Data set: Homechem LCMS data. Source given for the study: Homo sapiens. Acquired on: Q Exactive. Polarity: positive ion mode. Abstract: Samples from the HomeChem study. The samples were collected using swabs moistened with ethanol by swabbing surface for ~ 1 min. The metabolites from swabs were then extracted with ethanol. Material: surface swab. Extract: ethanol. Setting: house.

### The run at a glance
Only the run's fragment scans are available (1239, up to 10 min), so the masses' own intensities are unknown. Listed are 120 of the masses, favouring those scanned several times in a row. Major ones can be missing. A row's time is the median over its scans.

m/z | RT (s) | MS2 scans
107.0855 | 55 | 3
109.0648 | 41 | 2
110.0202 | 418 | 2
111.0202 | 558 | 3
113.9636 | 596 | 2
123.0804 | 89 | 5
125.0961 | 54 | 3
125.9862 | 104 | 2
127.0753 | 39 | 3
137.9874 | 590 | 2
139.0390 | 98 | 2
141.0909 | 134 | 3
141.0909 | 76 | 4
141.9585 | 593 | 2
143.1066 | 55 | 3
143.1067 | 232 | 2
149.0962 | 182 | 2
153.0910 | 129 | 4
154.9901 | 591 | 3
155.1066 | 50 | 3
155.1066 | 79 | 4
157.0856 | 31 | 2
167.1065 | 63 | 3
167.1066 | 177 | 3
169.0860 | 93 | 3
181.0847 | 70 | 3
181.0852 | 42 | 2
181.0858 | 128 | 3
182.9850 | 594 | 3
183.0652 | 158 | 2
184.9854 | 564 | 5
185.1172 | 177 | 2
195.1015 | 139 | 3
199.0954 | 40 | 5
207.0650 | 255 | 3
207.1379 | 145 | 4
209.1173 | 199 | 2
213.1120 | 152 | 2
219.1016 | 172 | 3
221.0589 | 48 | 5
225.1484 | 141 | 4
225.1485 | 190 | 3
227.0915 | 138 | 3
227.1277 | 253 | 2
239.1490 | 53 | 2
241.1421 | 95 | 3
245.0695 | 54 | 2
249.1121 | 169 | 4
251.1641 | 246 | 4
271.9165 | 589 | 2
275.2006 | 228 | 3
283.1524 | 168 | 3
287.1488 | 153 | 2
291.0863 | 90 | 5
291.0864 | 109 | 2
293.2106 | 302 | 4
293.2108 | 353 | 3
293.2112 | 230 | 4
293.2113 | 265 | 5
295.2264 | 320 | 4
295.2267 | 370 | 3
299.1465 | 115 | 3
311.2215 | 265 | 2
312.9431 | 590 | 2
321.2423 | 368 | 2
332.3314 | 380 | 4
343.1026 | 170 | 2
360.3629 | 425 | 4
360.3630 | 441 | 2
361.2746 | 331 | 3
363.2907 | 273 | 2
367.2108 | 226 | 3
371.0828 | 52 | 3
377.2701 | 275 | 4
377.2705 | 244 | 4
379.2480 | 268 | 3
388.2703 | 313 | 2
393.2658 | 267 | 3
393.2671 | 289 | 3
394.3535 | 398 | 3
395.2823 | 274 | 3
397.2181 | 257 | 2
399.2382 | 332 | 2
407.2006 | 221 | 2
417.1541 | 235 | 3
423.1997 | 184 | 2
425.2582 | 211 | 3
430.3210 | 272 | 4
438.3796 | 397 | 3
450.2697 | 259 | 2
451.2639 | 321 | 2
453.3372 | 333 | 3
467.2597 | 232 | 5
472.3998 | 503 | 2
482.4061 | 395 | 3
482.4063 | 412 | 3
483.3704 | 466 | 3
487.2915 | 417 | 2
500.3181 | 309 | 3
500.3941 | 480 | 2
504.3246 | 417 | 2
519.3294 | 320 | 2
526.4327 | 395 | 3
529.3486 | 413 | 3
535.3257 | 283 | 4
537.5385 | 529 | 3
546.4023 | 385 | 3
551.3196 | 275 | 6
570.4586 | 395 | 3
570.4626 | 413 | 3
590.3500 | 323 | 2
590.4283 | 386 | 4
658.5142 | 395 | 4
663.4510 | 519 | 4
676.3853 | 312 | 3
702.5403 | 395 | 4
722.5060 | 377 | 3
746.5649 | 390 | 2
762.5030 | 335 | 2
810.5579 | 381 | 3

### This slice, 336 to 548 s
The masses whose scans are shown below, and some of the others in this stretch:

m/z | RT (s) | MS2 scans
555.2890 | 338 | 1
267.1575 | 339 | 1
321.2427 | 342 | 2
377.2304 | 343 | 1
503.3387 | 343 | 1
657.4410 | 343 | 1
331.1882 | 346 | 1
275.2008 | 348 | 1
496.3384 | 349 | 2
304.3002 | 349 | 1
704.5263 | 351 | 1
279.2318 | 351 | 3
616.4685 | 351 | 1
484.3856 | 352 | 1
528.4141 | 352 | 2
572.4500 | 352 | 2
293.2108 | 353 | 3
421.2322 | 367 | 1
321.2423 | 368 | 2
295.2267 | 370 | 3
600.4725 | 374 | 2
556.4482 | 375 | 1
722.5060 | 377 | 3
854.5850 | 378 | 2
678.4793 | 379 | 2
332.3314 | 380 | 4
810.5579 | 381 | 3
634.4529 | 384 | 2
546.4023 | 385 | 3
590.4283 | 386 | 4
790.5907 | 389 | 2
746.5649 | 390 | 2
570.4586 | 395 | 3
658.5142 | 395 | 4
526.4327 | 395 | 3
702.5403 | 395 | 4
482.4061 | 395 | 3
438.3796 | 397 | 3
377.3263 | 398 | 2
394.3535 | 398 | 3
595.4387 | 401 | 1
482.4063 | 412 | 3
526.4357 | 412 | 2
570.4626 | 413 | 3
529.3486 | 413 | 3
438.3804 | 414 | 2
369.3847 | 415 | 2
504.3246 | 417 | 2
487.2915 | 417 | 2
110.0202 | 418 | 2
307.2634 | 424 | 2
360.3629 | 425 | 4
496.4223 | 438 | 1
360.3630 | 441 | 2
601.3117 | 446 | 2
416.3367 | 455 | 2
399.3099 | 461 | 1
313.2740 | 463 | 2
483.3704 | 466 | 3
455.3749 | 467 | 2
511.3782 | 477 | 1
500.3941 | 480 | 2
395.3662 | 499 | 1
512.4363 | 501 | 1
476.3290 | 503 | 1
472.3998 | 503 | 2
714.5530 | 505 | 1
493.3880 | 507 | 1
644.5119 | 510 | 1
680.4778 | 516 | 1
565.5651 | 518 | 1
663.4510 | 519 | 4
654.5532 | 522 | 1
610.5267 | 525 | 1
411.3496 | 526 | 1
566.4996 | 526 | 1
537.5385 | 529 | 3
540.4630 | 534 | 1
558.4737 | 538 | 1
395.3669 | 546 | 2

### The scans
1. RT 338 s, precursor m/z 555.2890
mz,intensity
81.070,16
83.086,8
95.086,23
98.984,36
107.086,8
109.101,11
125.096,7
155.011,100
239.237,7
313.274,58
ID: Probably LPI 16:0, C25H49O12P, as [M+H-H2O]+.
Peak formulas, by exact mass: 81.070 C6H9+; 83.086 C6H11+; 95.086 C7H11+; 98.984 H4O4P+; 107.086 C8H11+; 109.101 C8H13+; 125.096 C8H13O+; 155.011 C3H8O5P+; 239.237 C16H31O+; 313.274 C19H37O3+

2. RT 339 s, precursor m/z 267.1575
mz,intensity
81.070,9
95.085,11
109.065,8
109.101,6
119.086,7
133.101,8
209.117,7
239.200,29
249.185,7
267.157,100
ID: The ion is C13H24NaO4+. Likely class: Fatty Acyls. Another ion of the same compound would help confirm this.
Peak formulas, by exact mass: 81.070 C6H9+; 95.085 C7H11+; 109.065 C7H9O+; 109.101 C8H13+; 119.086 C9H11+; 133.101 C10H13+; 267.157 C13H24NaO4+ (precursor)

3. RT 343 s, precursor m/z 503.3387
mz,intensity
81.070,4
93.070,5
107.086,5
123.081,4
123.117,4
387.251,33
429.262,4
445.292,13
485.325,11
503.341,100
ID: Small ions: 123.117 C9H15+, 123.081 C8H11O+, 107.086 C8H11+, 93.070 C7H9+, 81.070 C6H9+.

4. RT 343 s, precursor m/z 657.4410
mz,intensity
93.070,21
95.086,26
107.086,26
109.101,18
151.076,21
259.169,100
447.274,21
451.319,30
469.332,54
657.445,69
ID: Tentative composition C32H65O13+. Another ion of the same compound would help confirm this.
Peak formulas, by exact mass: 93.070 C7H9+; 95.086 C7H11+; 107.086 C8H11+; 109.101 C8H13+; 151.076 C9H11O2+; 259.169 C17H23O2+; 657.445 C32H65O13+ (precursor)

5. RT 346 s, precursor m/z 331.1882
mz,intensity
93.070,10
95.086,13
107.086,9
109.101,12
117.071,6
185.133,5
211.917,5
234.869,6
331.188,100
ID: Ion C18H28NaO4+, likely [M+Na]+ of C18H28O4; structure open.
Peak formulas, by exact mass: 93.070 C7H9+; 95.086 C7H11+; 107.086 C8H11+; 109.101 C8H13+; 117.071 C9H9+; 185.133 C14H17+; 331.188 C18H28NaO4+ (precursor)

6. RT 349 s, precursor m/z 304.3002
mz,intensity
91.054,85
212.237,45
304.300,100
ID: Benzododecinium, CCCCCCCCCCCC[N+](C)(C)Cc1ccccc1 or a close isomer (C21H38N, [M]+). Likely class: Benzene and substituted derivatives.
Peak formulas, by exact mass: 91.054 C7H7+; 212.237 C14H30N+; 304.300 C21H38N+ (precursor)

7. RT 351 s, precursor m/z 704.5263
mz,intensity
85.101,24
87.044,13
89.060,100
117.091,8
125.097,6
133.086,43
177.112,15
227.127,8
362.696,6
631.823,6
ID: Small ions: 133.086 C6H13O3+, 125.097 C8H13O+, 117.091 C6H13O2+, 89.060 C4H9O2+, 87.044 C4H7O2+, 85.101 C6H13+.

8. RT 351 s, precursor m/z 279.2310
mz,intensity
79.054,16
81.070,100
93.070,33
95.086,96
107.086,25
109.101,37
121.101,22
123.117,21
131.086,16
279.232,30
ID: Probably FA 18:3, C18H30O2, as [M+H]+.
Peak formulas, by exact mass: 79.054 C6H7+; 81.070 C6H9+; 93.070 C7H9+; 95.086 C7H11+; 107.086 C8H11+; 109.101 C8H13+; 121.101 C9H13+; 123.117 C9H15+; 131.086 C10H11+; 279.232 C18H31O2+ (precursor)

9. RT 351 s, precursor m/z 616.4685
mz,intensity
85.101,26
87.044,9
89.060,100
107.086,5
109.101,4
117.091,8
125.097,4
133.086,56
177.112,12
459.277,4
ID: Small ions: 133.086 C6H13O3+, 89.060 C4H9O2+, 87.044 C4H7O2+, 85.101 C6H13+.

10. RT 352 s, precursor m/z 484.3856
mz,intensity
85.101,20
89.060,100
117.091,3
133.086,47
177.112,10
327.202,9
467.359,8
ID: [M+NH4]+ of C24H50O8; a weak lead is CCCCCCCCCCOCCOCCOCCOCCOCCOCCOCCO or something close to it. Likely class: Organooxygen compounds.
Peak formulas, by exact mass: 85.101 C6H13+; 89.060 C4H9O2+; 133.086 C6H13O3+; 177.112 C8H17O4+; 327.202 C14H31O8+; 467.359 C24H51O8+

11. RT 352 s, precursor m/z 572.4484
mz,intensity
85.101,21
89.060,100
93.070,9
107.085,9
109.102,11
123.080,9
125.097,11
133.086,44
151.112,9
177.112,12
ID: Small ions: 151.112 C10H15O+, 133.086 C6H13O3+, 125.097 C8H13O+, 109.102 C8H13+, 107.085 C8H11+, 93.070 C7H9+, 89.060 C4H9O2+, 85.101 C6H13+.

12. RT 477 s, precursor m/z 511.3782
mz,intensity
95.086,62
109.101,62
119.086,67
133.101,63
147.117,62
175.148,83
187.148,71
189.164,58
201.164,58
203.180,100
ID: The ion is C33H51O4+. Likely class: Prenol lipids.
Peak formulas, by exact mass: 95.086 C7H11+; 109.101 C8H13+; 119.086 C9H11+; 133.101 C10H13+; 147.117 C11H15+; 175.148 C13H19+; 187.148 C14H19+; 189.164 C14H21+; 201.164 C15H21+; 203.180 C15H23+

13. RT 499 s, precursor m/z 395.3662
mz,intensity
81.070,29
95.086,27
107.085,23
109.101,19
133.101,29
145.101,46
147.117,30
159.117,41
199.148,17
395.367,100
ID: Ion C29H47+, likely [M+H-2H2O]+ of C29H50O2; structure open. Likely class: Steroids and steroid derivatives.
Peak formulas, by exact mass: 81.070 C6H9+; 95.086 C7H11+; 107.085 C8H11+; 109.101 C8H13+; 133.101 C10H13+; 145.101 C11H13+; 147.117 C11H15+; 159.117 C12H15+; 199.148 C15H19+; 395.367 C29H47+ (precursor)

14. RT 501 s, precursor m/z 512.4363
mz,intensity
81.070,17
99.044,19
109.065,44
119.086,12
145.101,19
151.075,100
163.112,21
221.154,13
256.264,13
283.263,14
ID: Small ions: 163.112 C11H15O+, 145.101 C11H13+, 119.086 C9H11+, 109.065 C7H9O+, 99.044 C5H7O2+, 81.070 C6H9+.

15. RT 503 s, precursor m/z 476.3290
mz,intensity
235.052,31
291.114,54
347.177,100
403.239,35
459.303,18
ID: [M+NH4]+ of C28H43O3P; best candidate, uncertain: bis(2,4-ditert-butylphenyl) hydrogen phosphite, CC(C)(C)c1ccc(OP(O)Oc2ccc(C(C)(C)C)cc2C(C)(C)C)c(C(C)(C)C)c1. Likely class: Benzene and substituted derivatives.
Chance of each structure for C28H43O3P [M+NH4]+: bis(2,4-ditert-butylphenyl) hydrogen phosphite, CC(C)(C)c1ccc(OP(O)Oc2ccc(C(C)(C)C)cc2C(C)(C)C)c(C(C)(C)C)c1: 57%; other: 43%
Peak formulas, by exact mass: 235.052 C12H12O3P+; 291.114 C16H20O3P+; 347.177 C20H28O3P+; 403.239 C24H36O3P+; 459.303 C28H44O3P+

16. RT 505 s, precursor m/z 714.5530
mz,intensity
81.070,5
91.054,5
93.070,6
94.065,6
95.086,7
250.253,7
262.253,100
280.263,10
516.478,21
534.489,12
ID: A weak lead: HexCer 34:2;O3, C40H75NO9, [M+H]+.
Peak formulas, by exact mass: 81.070 C6H9+; 91.054 C7H7+; 93.070 C7H9+; 94.065 C6H8N+; 95.086 C7H11+; 250.253 C17H32N+; 262.253 C18H32N+; 280.263 C18H34NO+; 516.478 C34H62NO2+; 534.489 C34H64NO3+

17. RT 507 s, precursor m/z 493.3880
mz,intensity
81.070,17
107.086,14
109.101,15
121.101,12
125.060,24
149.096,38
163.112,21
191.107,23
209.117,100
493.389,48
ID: Candidate ion formulas, none certain: C30H53O5+ 0.90. Under C30H53O5+: fragment formulas: 209.117 C12H17O3+, 191.107 C12H15O2+, 163.112 C11H15O+, 149.096 C10H13O+, 125.060 C7H9O2+, 121.101 C9H13+, 109.101 C8H13+, 107.086 C8H11+, 81.070 C6H9+.

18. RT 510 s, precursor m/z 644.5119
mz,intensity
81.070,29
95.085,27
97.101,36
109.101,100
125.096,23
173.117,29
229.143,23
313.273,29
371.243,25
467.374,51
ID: Tentative composition C36H70NO8+.
Peak formulas, by exact mass: 81.070 C6H9+; 95.085 C7H11+; 97.101 C7H13+; 109.101 C8H13+; 125.096 C8H13O+; 173.117 C9H17O3+; 229.143 C12H21O4+; 313.273 C19H37O3+; 371.243 C20H35O6+; 467.374 C28H51O5+

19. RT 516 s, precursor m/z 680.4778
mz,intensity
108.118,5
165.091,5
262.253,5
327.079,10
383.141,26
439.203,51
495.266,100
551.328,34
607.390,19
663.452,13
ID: Likely Tris(2,4-di-tert-butylphenyl)phosphate, CC(C)(C)c1ccc(OP(=O)(Oc2ccc(C(C)(C)C)cc2C(C)(C)C)Oc2ccc(C(C)(C)C)cc2C(C)(C)C)c(C(C)(C)C)c1 (C42H63O4P, [M+NH4]+). Likely class: Organic phosphoric acids and derivatives.
Chance of each structure for C42H63O4P [M+NH4]+: Tris(2,4-di-tert-butylphenyl)phosphate, CC(C)(C)c1ccc(OP(=O)(Oc2ccc(C(C)(C)C)cc2C(C)(C)C)Oc2ccc(C(C)(C)C)cc2C(C)(C)C)c(C(C)(C)C)c1: 83%; other: 17%
Peak formulas, by exact mass: 262.253 C18H32N+; 327.079 C18H16O4P+; 383.141 C22H24O4P+; 439.203 C26H32O4P+; 495.266 C30H40O4P+; 551.328 C34H48O4P+; 607.390 C38H56O4P+; 663.452 C42H64O4P+

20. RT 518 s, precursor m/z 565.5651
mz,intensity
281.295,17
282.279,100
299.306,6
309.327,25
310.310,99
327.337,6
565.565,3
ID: Likely N-[2-(hexadecanoylamino)ethyl]octadecanamide, CCCCCCCCCCCCCCCCCC(=O)NCCNC(=O)CCCCCCCCCCCCCCC or a close isomer (C36H72N2O2, [M+H]+). Likely class: Fatty Acyls.
Peak formulas, by exact mass: 281.295 C18H37N2+; 282.279 C18H36NO+; 299.306 C18H39N2O+; 309.327 C20H41N2+; 310.310 C20H40NO+; 327.337 C20H43N2O+; 565.565 C36H73N2O2+ (precursor)

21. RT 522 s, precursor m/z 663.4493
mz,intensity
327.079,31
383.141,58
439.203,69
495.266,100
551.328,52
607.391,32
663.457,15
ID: Elutes with scan 19, and together they fit one molecule, C42H63O4P, as [M+NH4]+ there and [M+H]+ here. [M+H]+ of C42H63O4P: Tris(2,4-di-tert-butylphenyl)phosphate, CC(C)(C)c1ccc(OP(=O)(Oc2ccc(C(C)(C)C)cc2C(C)(C)C)Oc2ccc(C(C)(C)C)cc2C(C)(C)C)c(C(C)(C)C)c1. Likely class: Organic phosphoric acids and derivatives.
Chance of each structure for C42H63O4P [M+H]+: Tris(2,4-di-tert-butylphenyl)phosphate, CC(C)(C)c1ccc(OP(=O)(Oc2ccc(C(C)(C)C)cc2C(C)(C)C)Oc2ccc(C(C)(C)C)cc2C(C)(C)C)c(C(C)(C)C)c1: 91%; other: 9%
Peak formulas, by exact mass: 327.079 C18H16O4P+; 383.141 C22H24O4P+; 439.203 C26H32O4P+; 495.266 C30H40O4P+; 551.328 C34H48O4P+; 607.391 C38H56O4P+; 663.457 C42H64O4P+ (precursor)

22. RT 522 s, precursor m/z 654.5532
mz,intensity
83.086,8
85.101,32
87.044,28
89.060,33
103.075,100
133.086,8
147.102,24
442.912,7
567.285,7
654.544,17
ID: [M+NH4]+ of C35H72O9; a weak lead is CCCCCCCCCCCCCCCCCCOCCOCCOCCOCCOCCOCCOCCOCCOC or something close to it. Likely class: Organooxygen compounds.
Chance of each structure for C35H72O9 [M+NH4]+: CCCCCCCCCCCCCCCCCCOCCOCCOCCOCCOCCOCCOCCOCCOC: 39%; other: 61%
Peak formulas, by exact mass: 83.086 C6H11+; 85.101 C6H13+; 87.044 C4H7O2+; 103.075 C5H11O2+; 147.102 C7H15O3+; 654.544 C35H76NO9+ (precursor)

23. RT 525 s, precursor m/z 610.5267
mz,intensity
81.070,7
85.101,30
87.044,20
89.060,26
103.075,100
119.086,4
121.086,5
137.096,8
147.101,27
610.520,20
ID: Small ions: 103.075 C5H11O2+, 89.060 C4H9O2+, 87.044 C4H7O2+, 85.101 C6H13+, 81.070 C6H9+.

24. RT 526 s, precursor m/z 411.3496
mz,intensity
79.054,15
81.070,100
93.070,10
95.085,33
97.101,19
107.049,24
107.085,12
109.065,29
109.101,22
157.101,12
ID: Small ions: 157.101 C12H13+, 109.101 C8H13+, 109.065 C7H9O+, 107.085 C8H11+, 97.101 C7H13+, 95.085 C7H11+, 93.070 C7H9+, 81.070 C6H9+, 79.054 C6H7+.

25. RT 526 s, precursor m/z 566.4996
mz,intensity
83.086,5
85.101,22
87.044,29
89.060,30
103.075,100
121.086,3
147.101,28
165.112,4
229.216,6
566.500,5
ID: Tentative composition C31H68NO7+. This spectrum alone may not be enough to confirm it.
Peak formulas, by exact mass: 83.086 C6H11+; 85.101 C6H13+; 87.044 C4H7O2+; 103.075 C5H11O2+; 147.101 C7H15O3+; 229.216 C14H29O2+; 566.500 C31H68NO7+ (precursor)

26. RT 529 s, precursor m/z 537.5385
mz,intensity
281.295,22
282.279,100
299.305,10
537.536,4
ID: Likely N-[2-(hexadecanoylamino)ethyl]hexadecanamide, CCCCCCCCCCCCCCCC(=O)NCCNC(=O)CCCCCCCCCCCCCCC or a close isomer (C34H68N2O2, [M+H]+). Likely class: Fatty Acyls.
Peak formulas, by exact mass: 281.295 C18H37N2+; 282.279 C18H36NO+; 299.305 C18H39N2O+; 537.536 C34H69N2O2+ (precursor)

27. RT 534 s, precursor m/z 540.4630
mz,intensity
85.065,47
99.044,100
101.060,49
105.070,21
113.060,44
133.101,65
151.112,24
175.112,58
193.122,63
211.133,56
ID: Tentative composition C32H62NO5+.
Peak formulas, by exact mass: 85.065 C5H9O+; 99.044 C5H7O2+; 101.060 C5H9O2+; 105.070 C8H9+; 113.060 C6H9O2+; 133.101 C10H13+; 151.112 C10H15O+; 175.112 C12H15O+; 193.122 C12H17O2+; 211.133 C12H19O3+

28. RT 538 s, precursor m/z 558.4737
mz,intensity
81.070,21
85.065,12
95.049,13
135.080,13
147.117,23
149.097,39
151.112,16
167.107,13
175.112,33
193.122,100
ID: Candidate ion formulas, none certain: C32H64NO6+ 0.87. The first would be C32H60O6 as [M+NH4]+. Under C32H64NO6+: fragments: 193.122 C12H17O2+, 175.112 C12H15O+, 167.107 C10H15O2+, 151.112 C10H15O+, 149.097 C10H13O+, 147.117 C11H15+, 135.080 C9H11O+, 95.049 C6H7O+, 85.065 C5H9O+, 81.070 C6H9+.

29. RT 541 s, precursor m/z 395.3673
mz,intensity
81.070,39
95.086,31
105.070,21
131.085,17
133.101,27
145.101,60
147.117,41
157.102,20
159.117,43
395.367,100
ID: Tentative composition C29H47+. Likely class: Steroids and steroid derivatives.
Chance of each structure: Ikshusterol, CCC(CCC(C)C1CCC2C3C(O)C=C4CC(O)CCC4(C)C3CCC12C)C(C)C as [M+H-2H2O]+: 19%; Stigmast-4-ene-3,6-diol, CCC(CCC(C)C1CCC2C3CC(O)C4=CC(O)CCC4(C)C3CCC12C)C(C)C as [M+H-2H2O]+: 4%; CCC(CCC(C)C1CCC2C3C=CC4=CC=CCC4(C)C3CCC12C)C(C)C as [M+H]+: 4%; other: 73%
Peak formulas, by exact mass: 81.070 C6H9+; 95.086 C7H11+; 105.070 C8H9+; 131.085 C10H11+; 133.101 C10H13+; 145.101 C11H13+; 147.117 C11H15+; 157.102 C12H13+; 159.117 C12H15+; 395.367 C29H47+ (precursor)

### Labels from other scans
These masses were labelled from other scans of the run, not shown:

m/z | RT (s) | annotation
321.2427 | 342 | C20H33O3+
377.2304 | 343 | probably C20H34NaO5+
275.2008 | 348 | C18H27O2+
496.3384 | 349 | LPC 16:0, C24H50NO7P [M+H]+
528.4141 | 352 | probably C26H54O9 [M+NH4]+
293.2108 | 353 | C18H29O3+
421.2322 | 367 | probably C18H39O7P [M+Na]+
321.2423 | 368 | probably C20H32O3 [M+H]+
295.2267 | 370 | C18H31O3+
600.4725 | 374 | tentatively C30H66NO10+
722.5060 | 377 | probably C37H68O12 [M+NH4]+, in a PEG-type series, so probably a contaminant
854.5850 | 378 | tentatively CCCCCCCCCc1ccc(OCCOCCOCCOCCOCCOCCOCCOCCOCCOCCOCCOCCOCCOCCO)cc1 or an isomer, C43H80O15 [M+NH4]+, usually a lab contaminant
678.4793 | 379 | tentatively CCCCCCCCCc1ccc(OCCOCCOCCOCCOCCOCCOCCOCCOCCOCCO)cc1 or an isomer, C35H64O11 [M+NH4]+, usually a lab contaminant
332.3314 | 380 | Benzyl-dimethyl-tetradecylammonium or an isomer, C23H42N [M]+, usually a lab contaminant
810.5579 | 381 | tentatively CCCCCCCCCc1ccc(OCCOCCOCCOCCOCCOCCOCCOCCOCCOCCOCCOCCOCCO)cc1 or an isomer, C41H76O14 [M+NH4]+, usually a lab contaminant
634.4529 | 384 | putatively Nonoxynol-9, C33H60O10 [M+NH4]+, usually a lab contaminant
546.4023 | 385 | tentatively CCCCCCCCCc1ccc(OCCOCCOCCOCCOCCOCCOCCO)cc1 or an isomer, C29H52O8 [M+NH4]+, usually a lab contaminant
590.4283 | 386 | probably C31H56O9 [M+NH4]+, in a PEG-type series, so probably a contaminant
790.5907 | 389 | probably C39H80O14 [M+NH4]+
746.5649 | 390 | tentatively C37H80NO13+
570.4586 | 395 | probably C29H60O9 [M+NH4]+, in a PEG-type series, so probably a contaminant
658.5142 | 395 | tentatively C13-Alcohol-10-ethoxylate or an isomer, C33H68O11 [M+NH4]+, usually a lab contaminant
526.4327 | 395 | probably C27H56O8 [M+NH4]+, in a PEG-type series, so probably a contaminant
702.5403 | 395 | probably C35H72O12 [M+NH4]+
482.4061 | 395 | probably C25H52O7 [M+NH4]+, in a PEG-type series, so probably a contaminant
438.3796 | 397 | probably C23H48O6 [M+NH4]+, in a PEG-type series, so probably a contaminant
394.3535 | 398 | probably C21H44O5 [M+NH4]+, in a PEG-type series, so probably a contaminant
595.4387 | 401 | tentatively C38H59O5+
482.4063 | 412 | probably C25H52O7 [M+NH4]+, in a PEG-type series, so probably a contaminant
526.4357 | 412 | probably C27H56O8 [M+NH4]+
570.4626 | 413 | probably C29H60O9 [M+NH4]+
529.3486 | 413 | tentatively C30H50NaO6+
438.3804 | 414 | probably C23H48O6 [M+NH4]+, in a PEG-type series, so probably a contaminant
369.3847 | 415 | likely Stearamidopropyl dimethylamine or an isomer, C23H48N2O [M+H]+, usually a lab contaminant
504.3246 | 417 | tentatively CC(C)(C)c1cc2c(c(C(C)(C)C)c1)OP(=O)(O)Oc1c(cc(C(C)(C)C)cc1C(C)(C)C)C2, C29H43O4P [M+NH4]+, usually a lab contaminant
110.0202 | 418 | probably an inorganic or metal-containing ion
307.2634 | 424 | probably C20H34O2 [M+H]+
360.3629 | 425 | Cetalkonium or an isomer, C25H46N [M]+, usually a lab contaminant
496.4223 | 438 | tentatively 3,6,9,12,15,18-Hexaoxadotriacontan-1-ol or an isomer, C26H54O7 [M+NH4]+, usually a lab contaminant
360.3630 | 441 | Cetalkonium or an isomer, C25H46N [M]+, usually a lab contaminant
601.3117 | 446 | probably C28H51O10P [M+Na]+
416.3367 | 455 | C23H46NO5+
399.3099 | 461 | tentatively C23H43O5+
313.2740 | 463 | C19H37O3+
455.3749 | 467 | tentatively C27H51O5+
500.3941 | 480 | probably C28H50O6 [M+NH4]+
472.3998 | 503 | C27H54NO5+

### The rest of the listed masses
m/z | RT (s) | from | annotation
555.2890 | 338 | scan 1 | likely LPI 16:0, C25H49O12P [M+H-H2O]+
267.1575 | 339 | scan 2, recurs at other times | probably C13H24NaO4+ (perhaps background, or a peak's tail)
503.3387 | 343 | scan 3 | unknown
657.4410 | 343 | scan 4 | tentatively C32H65O13+
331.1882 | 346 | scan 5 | probably C18H28O4 [M+Na]+
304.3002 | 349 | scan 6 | Benzododecinium or an isomer, C21H38N [M]+, usually a lab contaminant
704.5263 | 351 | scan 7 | unknown
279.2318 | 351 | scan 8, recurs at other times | likely FA 18:3, C18H30O2 [M+H]+ (perhaps background, or a peak's tail)
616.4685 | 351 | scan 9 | unknown
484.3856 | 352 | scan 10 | tentatively CCCCCCCCCCOCCOCCOCCOCCOCCOCCOCCO or an isomer, C24H50O8 [M+NH4]+, usually a lab contaminant
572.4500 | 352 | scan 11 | unknown
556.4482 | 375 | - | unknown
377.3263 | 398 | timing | probably [M+H]+ of the molecule that gives 394.3535 (C21H44O5), in a PEG-type series, so probably a contaminant
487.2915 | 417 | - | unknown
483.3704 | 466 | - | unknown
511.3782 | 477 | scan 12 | C33H51O4+
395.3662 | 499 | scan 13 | probably C29H50O2 [M+H-2H2O]+
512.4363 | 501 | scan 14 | unknown
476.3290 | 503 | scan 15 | tentatively bis(2,4-ditert-butylphenyl) hydrogen phosphite, C28H43O3P [M+NH4]+, usually a lab contaminant
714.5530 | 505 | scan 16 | tentatively HexCer 34:2;O3, C40H75NO9 [M+H]+
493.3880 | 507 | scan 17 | unknown
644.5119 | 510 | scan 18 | tentatively C36H70NO8+
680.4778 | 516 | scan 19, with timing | probably [M+NH4]+ of the molecule that gives 663.4510 (Tris(2,4-di-tert-butylphenyl)phosphate), usually a lab contaminant
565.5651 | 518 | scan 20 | likely N-[2-(hexadecanoylamino)ethyl]octadecanamide or an isomer, C36H72N2O2 [M+H]+, usually a lab contaminant
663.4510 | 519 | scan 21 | Tris(2,4-di-tert-butylphenyl)phosphate, C42H63O4P [M+H]+, usually a lab contaminant
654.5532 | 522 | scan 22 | tentatively CCCCCCCCCCCCCCCCCCOCCOCCOCCOCCOCCOCCOCCOCCOC or an isomer, C35H72O9 [M+NH4]+, usually a lab contaminant
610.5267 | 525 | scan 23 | unknown
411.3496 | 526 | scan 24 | unknown
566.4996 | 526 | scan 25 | tentatively C31H68NO7+
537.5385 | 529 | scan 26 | likely N-[2-(hexadecanoylamino)ethyl]hexadecanamide or an isomer, C34H68N2O2 [M+H]+, usually a lab contaminant
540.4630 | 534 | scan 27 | tentatively C32H62NO5+
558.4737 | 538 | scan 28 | unknown
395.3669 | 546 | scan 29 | tentatively C29H47+

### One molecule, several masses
- At 398 s, 2 masses probably come from one molecule, C21H44O5, in a PEG-type series, so probably a contaminant: 394.3535 [M+NH4]+ and 377.3263 [M+H]+.
- At 519 s, 2 masses probably come from one molecule, Tris(2,4-di-tert-butylphenyl)phosphate (C42H63O4P), usually a lab contaminant: 663.4510 [M+H]+ and 680.4778 [M+NH4]+.